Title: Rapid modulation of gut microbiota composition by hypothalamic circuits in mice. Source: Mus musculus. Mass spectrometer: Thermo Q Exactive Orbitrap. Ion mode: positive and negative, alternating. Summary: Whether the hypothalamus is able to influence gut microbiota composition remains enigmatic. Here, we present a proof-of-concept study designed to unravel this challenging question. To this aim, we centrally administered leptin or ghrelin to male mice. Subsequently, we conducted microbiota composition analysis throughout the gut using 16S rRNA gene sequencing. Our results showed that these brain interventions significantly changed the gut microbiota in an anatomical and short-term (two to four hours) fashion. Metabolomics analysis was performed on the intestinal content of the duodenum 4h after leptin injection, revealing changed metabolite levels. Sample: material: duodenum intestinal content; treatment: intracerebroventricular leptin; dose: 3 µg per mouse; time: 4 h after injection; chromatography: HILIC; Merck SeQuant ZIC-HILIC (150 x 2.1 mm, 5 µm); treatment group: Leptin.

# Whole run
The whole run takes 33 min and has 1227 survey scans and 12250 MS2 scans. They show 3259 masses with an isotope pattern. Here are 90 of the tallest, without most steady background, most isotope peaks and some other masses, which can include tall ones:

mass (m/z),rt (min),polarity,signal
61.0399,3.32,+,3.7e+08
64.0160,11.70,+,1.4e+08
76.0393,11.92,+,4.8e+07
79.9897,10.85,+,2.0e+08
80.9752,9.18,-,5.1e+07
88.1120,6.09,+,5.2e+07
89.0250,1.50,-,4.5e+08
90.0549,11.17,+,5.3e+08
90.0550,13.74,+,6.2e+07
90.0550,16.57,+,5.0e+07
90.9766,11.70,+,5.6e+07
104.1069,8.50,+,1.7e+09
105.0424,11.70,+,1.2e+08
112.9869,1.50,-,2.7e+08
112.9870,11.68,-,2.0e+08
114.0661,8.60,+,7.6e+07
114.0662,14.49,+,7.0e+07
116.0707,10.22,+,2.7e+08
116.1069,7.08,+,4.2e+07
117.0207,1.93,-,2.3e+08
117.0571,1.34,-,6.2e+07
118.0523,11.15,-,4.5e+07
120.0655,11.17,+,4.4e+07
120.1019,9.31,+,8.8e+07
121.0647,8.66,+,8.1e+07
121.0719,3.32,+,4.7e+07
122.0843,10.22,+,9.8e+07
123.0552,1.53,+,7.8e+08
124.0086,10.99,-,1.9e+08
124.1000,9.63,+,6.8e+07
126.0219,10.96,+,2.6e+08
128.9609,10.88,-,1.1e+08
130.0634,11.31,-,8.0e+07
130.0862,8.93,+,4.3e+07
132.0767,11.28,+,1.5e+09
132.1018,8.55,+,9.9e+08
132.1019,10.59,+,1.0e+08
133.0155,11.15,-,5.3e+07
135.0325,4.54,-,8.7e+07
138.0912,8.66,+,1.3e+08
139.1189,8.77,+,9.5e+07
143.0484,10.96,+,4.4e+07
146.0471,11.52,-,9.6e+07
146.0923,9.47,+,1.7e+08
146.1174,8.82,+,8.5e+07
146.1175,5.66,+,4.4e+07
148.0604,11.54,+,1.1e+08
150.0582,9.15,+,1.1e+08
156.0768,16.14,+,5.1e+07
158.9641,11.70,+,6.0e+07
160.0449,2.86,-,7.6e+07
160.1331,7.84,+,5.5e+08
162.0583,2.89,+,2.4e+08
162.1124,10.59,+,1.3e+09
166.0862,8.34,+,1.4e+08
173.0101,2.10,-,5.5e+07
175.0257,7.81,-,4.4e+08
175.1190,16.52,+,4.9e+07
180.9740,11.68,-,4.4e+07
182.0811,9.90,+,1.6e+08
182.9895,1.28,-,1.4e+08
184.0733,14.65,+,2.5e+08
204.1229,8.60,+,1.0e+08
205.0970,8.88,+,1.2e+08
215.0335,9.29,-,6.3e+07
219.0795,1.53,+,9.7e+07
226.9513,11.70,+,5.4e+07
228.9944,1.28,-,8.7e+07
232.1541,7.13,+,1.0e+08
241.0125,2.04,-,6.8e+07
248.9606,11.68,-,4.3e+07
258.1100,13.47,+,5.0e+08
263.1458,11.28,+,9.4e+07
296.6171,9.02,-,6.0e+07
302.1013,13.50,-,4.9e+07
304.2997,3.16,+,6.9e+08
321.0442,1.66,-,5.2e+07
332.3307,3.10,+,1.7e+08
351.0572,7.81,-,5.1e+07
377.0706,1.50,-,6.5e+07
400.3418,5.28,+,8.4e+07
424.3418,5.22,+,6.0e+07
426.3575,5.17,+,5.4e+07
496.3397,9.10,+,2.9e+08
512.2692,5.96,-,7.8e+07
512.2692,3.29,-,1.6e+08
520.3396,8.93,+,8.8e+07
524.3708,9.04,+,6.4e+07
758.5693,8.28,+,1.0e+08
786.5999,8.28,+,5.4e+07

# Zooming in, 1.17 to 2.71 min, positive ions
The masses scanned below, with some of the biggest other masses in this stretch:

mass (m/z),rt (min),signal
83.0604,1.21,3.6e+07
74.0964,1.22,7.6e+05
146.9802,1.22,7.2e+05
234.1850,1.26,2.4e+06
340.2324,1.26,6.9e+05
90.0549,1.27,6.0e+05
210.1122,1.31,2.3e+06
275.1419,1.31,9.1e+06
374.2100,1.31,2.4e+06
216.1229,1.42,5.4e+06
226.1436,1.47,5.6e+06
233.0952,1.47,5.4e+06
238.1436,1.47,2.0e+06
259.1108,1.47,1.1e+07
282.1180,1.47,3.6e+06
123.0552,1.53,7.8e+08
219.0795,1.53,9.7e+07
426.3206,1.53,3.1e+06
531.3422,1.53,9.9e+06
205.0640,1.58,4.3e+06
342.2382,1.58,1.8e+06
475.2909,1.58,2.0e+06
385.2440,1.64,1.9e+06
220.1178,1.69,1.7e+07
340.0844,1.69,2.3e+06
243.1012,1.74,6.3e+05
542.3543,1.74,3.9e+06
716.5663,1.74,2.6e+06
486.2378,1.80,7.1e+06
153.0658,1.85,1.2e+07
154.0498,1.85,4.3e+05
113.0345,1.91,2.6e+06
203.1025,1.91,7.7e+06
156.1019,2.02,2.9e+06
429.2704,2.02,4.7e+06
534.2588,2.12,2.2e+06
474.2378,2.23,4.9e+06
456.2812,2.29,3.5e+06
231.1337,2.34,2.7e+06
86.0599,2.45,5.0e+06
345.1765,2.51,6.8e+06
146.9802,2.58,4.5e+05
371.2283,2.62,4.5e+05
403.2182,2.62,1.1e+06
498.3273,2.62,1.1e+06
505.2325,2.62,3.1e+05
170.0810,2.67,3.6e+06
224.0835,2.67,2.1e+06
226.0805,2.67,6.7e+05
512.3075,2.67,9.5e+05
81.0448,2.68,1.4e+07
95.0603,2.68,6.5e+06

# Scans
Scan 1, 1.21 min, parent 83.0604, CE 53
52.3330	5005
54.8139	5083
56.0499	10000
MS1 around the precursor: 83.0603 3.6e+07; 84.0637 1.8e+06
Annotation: The ion is C4H7N2+. A better scan would help confirm this. Much of the strong signal is not assigned to this ion.

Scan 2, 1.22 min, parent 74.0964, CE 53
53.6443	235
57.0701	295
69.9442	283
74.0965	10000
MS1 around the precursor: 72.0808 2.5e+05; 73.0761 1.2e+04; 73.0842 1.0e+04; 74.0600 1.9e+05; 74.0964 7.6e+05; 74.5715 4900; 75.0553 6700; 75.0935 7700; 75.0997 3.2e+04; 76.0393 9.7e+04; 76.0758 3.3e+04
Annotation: The ion is C4H12N+. A better scan would help confirm this.

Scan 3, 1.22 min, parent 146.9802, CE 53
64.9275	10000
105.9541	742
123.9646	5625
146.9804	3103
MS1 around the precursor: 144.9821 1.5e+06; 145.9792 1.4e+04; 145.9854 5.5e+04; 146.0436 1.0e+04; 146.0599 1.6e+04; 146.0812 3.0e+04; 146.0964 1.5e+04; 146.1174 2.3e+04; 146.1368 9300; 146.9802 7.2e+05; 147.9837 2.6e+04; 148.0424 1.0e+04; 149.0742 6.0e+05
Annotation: Likely inorganic or metal-containing ion. Estimated probability 0.80.

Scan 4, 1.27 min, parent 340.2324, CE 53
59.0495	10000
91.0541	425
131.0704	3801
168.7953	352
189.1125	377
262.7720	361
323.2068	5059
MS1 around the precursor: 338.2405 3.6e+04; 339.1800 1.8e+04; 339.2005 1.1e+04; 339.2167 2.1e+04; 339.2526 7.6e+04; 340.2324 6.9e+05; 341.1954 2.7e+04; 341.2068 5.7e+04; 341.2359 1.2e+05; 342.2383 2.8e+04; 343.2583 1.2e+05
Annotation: Likely formula C15H30O7 ([M+NH4]+, ion C15H34NO7+). A better scan would help confirm this. Estimated probability 0.93.
Peak formulas, by exact mass:
59.0495 C3H7O+
91.0541 C7H7+
131.0704 C6H11O3+
323.2068 C15H31O7+
Structure candidates for C15H30O7 [M+NH4]+, most likely first:
CC(O)COC(C)COC(C)COC(C)COC(C)C(=O)O (in silico), p=0.15
none of these, p=0.85

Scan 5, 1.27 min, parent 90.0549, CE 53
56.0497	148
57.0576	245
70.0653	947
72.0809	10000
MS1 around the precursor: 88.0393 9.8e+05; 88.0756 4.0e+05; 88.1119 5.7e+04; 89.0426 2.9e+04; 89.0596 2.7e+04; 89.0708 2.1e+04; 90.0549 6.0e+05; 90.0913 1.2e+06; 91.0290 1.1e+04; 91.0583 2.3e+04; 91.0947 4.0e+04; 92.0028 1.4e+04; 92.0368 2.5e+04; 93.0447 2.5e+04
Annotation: The ion is C3H8NO2+. Much of the strong signal is not assigned to this ion. The spectrum may be mixed.

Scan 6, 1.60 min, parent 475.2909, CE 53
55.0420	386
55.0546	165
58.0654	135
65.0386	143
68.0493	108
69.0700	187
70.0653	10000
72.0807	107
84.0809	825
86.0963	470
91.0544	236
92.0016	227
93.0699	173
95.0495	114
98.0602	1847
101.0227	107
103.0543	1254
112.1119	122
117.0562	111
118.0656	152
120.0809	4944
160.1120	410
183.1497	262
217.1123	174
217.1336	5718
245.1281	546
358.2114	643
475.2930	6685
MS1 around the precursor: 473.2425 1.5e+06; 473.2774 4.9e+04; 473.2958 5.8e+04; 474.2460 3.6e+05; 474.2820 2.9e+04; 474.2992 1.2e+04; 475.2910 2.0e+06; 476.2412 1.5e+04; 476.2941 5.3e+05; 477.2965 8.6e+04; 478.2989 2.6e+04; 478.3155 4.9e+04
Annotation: Likely formula C25H38N4O5 ([M+H]+, ion C25H39N4O5+). Estimated probability 0.83. Class: Polypeptides.
Peak formulas, by exact mass:
70.0653 C4H8N+
84.0809 C5H10N+
86.0963 C5H12N+
98.0602 C5H8NO+
103.0543 C8H7+
120.0809 C8H10N+
160.1120 C11H14N+
217.1336 C13H17N2O+
245.1281 C14H17N2O2+
475.2930 C25H39N4O5+ (precursor)
Structure candidates for C25H38N4O5 [M+H]+, most likely first:
CCC(C)C(NC(=O)C1CCCN1C(=O)C(N)Cc1ccccc1)C(=O)NC(C(=O)O)C(C)C, p=0.28
none of these, p=0.72

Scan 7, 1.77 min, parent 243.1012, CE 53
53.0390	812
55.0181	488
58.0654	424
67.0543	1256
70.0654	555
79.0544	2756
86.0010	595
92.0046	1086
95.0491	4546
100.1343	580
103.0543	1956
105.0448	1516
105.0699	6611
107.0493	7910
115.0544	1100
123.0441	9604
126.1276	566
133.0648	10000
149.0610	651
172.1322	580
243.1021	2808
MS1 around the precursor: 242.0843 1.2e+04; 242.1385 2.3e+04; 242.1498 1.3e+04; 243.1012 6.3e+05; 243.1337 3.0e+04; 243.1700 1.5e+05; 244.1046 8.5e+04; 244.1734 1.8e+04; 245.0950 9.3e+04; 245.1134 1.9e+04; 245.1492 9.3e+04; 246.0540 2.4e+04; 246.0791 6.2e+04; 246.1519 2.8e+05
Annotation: Tentatively Equol, Oc1ccc(C2COc3cc(O)ccc3C2)cc1 (C15H14O3, [M+H]+). Estimated probability 0.61.
Peak formulas, by exact mass:
53.0390 C4H5+
55.0181 C3H3O+
67.0543 C5H7+
79.0544 C6H7+
95.0491 C6H7O+
103.0543 C8H7+
105.0699 C8H9+
107.0493 C7H7O+
115.0544 C9H7+
123.0441 C7H7O2+
133.0648 C9H9O+
243.1021 C15H15O3+ (precursor)
Structure candidates for C15H14O3 [M+H]+, most likely first:
Equol, Oc1ccc(C2COc3cc(O)ccc3C2)cc1, p=0.61
3-(3-hydroxyphenyl)-3,4-dihydro-2H-1-benzopyran-7-ol, Oc1cccc(C2COc3cc(O)ccc3C2)c1, p=0.04
none of these, p=0.35

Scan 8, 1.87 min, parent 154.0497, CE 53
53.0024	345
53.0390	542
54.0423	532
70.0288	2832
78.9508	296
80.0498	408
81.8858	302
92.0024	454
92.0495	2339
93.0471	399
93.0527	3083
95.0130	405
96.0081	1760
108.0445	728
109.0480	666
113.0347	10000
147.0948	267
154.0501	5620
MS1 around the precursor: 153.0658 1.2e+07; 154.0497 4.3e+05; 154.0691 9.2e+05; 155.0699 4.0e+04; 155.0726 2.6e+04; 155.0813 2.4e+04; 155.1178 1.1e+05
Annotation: Likely formula C7H7NO3 ([M+H]+, ion C7H8NO3+). The spectrum may be mixed.

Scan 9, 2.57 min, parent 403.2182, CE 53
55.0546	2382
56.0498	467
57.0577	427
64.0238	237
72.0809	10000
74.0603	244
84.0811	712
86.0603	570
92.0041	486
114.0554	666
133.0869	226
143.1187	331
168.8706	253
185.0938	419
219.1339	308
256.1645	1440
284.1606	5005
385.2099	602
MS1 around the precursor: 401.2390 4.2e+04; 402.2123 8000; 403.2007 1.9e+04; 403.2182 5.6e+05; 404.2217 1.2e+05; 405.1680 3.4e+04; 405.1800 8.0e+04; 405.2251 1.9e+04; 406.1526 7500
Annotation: Likely formula C17H30N4O7 ([M+H]+, ion C17H31N4O7+). Estimated probability 0.82.
Peak formulas, by exact mass:
55.0546 C4H7+
56.0498 C3H6N+
72.0809 C4H10N+
84.0811 C5H10N+
86.0603 C4H8NO+
114.0554 C5H8NO2+
284.1606 C13H22N3O4+

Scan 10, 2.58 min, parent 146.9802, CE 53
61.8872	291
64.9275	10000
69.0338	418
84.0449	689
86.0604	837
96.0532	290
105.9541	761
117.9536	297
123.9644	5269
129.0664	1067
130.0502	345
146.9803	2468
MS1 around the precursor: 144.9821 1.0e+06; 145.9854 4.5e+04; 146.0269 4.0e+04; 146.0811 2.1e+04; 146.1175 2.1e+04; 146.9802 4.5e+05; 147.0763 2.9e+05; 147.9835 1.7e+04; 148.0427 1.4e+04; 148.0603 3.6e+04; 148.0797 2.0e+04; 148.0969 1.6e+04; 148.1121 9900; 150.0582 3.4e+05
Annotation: Likely inorganic or metal-containing ion. Estimated probability 0.80.

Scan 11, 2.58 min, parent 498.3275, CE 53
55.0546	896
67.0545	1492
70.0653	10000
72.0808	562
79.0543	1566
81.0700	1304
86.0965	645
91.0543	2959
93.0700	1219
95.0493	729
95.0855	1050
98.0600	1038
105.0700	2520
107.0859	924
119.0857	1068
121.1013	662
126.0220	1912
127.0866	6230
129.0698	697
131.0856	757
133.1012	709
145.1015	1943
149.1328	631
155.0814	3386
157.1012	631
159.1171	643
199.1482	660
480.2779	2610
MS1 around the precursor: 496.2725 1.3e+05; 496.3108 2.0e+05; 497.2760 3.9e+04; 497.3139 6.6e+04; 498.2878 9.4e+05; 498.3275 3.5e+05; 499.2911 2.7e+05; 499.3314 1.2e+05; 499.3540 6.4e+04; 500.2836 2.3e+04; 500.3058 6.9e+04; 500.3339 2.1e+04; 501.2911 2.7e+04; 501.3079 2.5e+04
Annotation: Tentative composition C23H48NO10+. This spectrum alone may not be enough to confirm it. Estimated probability 0.62. The spectrum may be mixed.
Peak formulas, by exact mass:
55.0546 C4H7+
67.0545 C5H7+
79.0543 C6H7+
81.0700 C6H9+
91.0543 C7H7+
93.0700 C7H9+
95.0493 C6H7O+
95.0855 C7H11+
105.0700 C8H9+
107.0859 C8H11+
119.0857 C9H11+
121.1013 C9H13+
129.0698 C10H9+
131.0856 C10H11+
133.1012 C10H13+
145.1015 C11H13+
149.1328 C11H17+
157.1012 C12H13+
159.1171 C12H15+
199.1482 C15H19+

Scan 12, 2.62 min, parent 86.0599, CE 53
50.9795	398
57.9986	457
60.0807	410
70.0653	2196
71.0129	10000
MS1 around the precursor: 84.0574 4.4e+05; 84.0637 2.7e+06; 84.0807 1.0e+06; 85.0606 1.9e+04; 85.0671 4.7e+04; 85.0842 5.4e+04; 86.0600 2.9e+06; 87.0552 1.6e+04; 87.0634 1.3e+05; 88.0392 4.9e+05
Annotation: Tentative composition C4H8NO+. Much of the strong signal is not assigned to this ion.

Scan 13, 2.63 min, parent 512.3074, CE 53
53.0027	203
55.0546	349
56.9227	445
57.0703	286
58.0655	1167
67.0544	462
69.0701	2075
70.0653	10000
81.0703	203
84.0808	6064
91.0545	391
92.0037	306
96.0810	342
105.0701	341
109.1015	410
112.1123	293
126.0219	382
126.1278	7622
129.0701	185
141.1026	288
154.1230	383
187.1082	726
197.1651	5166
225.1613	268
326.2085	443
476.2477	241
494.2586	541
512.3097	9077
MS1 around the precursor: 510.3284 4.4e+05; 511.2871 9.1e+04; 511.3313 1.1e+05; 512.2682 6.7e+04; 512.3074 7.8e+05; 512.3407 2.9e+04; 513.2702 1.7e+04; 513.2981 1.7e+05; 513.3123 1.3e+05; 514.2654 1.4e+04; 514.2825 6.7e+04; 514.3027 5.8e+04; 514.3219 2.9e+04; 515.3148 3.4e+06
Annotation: Small ions: 126.1278 C8H16N+, 84.0808 C5H10N+, 70.0653 C4H8N+, 69.0701 C5H9+, 58.0655 C3H8N+. Possible markers: 84.0808 (lysine or pipecolate immonium), 70.0653 (proline immonium). No formula scored well. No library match.

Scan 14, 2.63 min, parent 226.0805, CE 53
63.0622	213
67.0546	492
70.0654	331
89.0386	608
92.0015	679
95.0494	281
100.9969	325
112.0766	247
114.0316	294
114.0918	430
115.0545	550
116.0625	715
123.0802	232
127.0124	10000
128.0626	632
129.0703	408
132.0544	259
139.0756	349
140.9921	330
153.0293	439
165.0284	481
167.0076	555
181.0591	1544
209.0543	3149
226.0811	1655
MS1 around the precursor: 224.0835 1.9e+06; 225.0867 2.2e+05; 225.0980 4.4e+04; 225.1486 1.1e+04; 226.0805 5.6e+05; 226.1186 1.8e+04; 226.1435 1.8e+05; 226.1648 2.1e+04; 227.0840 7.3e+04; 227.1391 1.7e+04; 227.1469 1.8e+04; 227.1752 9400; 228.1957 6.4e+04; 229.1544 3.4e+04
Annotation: The ion is C12H15ClNO+. What was isolated is the M+2 isotope of that ion.

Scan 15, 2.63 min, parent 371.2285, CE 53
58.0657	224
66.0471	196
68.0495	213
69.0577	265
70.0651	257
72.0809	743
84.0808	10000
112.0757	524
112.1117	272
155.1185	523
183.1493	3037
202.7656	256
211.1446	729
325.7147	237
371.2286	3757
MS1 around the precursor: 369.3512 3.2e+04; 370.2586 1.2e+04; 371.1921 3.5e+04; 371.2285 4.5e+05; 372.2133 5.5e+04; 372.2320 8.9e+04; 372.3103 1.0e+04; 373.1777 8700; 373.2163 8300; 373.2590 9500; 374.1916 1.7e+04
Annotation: Tentative composition C17H31N4O5+. This spectrum alone may not be enough to confirm it. Estimated probability 0.79.
Peak formulas, by exact mass:
72.0809 C4H10N+
84.0808 C5H10N+
112.0757 C6H10NO+
155.1185 C8H15N2O+
183.1493 C10H19N2O+
211.1446 C11H19N2O2+
371.2286 C17H31N4O5+ (precursor)
Structure candidates for C17H30N4O5 [M+H]+, most likely first:
CCC(C)C(NC(=O)C1CCCN1C(=O)C(C)NC(=O)C(C)N)C(=O)O, p=0.09
CC(C)CC(NC(=O)C1CCCN1C(=O)C(C)NC(=O)C(C)N)C(=O)O, p=0.03
none of these, p=0.88

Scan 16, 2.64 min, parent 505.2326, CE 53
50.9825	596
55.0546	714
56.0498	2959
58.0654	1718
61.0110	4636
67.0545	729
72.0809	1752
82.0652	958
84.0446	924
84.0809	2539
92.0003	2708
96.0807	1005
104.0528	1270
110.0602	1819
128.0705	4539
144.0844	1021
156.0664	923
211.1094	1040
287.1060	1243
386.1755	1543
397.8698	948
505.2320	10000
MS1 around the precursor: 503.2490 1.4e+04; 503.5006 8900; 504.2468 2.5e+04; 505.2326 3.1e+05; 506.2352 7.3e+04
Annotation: Small ions: 128.0705 C6H10NO2+, 110.0602 C6H8NO+, 96.0807 C6H10N+, 84.0809 C5H10N+, 84.0446 C4H6NO+, 82.0652 C5H8N+, 72.0809 C4H10N+, 67.0545 C5H7+, 58.0654 C3H8N+, 56.0498 C3H6N+, 55.0546 C4H7+. Possible markers: 84.0809 (lysine or pipecolate immonium), 84.0446 (glutamate or glutamine fragment). No formula scored well. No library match.

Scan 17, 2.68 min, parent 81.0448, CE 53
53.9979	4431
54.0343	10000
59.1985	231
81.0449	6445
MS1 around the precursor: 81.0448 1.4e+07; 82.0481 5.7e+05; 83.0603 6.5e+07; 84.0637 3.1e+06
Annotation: Likely formula C4H4N2 ([M+H]+, ion C4H5N2+). Estimated probability 0.88.
Peak formulas, by exact mass:
54.0343 C3H4N+
81.0449 C4H5N2+ (precursor)
Structure candidates for C4H4N2 [M+H]+, most likely first:
Pyrimidine, c1cncnc1, p=0.29
Pyridazine, c1ccnnc1, p=0.07
Pyrazine, c1cnccn1, p=0.07
none of these, p=0.57

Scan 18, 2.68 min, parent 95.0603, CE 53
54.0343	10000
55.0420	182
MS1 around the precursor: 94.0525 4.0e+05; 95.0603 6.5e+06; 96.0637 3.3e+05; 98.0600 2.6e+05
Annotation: The ion is C5H7N2+. May be an in-source fragment. Estimated probability 1.00.
Peak formulas, by exact mass:
54.0343 C3H4N+

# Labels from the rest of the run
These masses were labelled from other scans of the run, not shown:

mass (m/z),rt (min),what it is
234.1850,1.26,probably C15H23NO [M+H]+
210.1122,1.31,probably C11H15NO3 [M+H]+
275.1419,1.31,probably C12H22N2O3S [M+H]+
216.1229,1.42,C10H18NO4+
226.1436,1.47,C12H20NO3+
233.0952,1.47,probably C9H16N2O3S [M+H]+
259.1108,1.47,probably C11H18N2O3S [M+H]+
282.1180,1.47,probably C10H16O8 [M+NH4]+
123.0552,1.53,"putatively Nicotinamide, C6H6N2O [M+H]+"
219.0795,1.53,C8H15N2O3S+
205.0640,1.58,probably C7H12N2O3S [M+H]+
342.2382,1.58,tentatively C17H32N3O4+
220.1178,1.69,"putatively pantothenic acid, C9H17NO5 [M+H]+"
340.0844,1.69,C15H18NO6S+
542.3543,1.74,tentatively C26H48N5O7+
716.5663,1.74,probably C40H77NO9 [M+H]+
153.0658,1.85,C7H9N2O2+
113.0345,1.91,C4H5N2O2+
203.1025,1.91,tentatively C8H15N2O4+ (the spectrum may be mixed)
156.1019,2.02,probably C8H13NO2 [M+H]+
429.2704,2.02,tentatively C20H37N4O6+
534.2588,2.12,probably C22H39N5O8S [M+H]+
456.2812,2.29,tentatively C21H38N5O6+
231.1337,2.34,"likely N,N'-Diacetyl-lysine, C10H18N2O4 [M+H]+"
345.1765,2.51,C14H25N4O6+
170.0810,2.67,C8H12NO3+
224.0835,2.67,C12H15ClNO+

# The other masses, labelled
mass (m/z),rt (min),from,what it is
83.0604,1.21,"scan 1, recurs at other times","probably C4H7N2+ (the spectrum may be mixed) (perhaps background, or a peak's tail)"
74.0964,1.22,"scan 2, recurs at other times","probably C4H12N+ (perhaps background, or a peak's tail)"
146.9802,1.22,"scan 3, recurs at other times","probably an inorganic or metal-containing ion (perhaps background, or a peak's tail)"
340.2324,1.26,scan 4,probably C15H30O7 [M+NH4]+
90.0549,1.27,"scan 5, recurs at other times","probably C3H8NO2+ (the spectrum may be mixed) (perhaps background, or a peak's tail)"
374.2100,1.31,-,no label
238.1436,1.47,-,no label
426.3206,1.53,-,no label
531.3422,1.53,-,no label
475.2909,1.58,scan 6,probably C25H38N4O5 [M+H]+
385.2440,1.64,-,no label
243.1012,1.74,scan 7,"tentatively Equol, C15H14O3 [M+H]+"
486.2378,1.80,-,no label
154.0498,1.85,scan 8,probably C7H7NO3 [M+H]+ (the spectrum may be mixed)
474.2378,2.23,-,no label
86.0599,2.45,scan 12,tentatively C4H8NO+ (the spectrum may be mixed)
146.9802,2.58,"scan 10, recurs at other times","probably an inorganic or metal-containing ion (perhaps background, or a peak's tail)"
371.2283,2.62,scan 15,tentatively C17H31N4O5+
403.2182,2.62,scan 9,probably C17H30N4O7 [M+H]+
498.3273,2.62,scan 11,tentatively C23H48NO10+ (the spectrum may be mixed)
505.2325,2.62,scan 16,no label
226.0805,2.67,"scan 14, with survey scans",probably an isotope peak of 224.0835
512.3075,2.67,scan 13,no label
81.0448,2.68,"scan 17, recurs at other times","probably C4H4N2 [M+H]+ (perhaps background, or a peak's tail)"
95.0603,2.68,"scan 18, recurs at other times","C5H7N2+ (perhaps background, or a peak's tail)"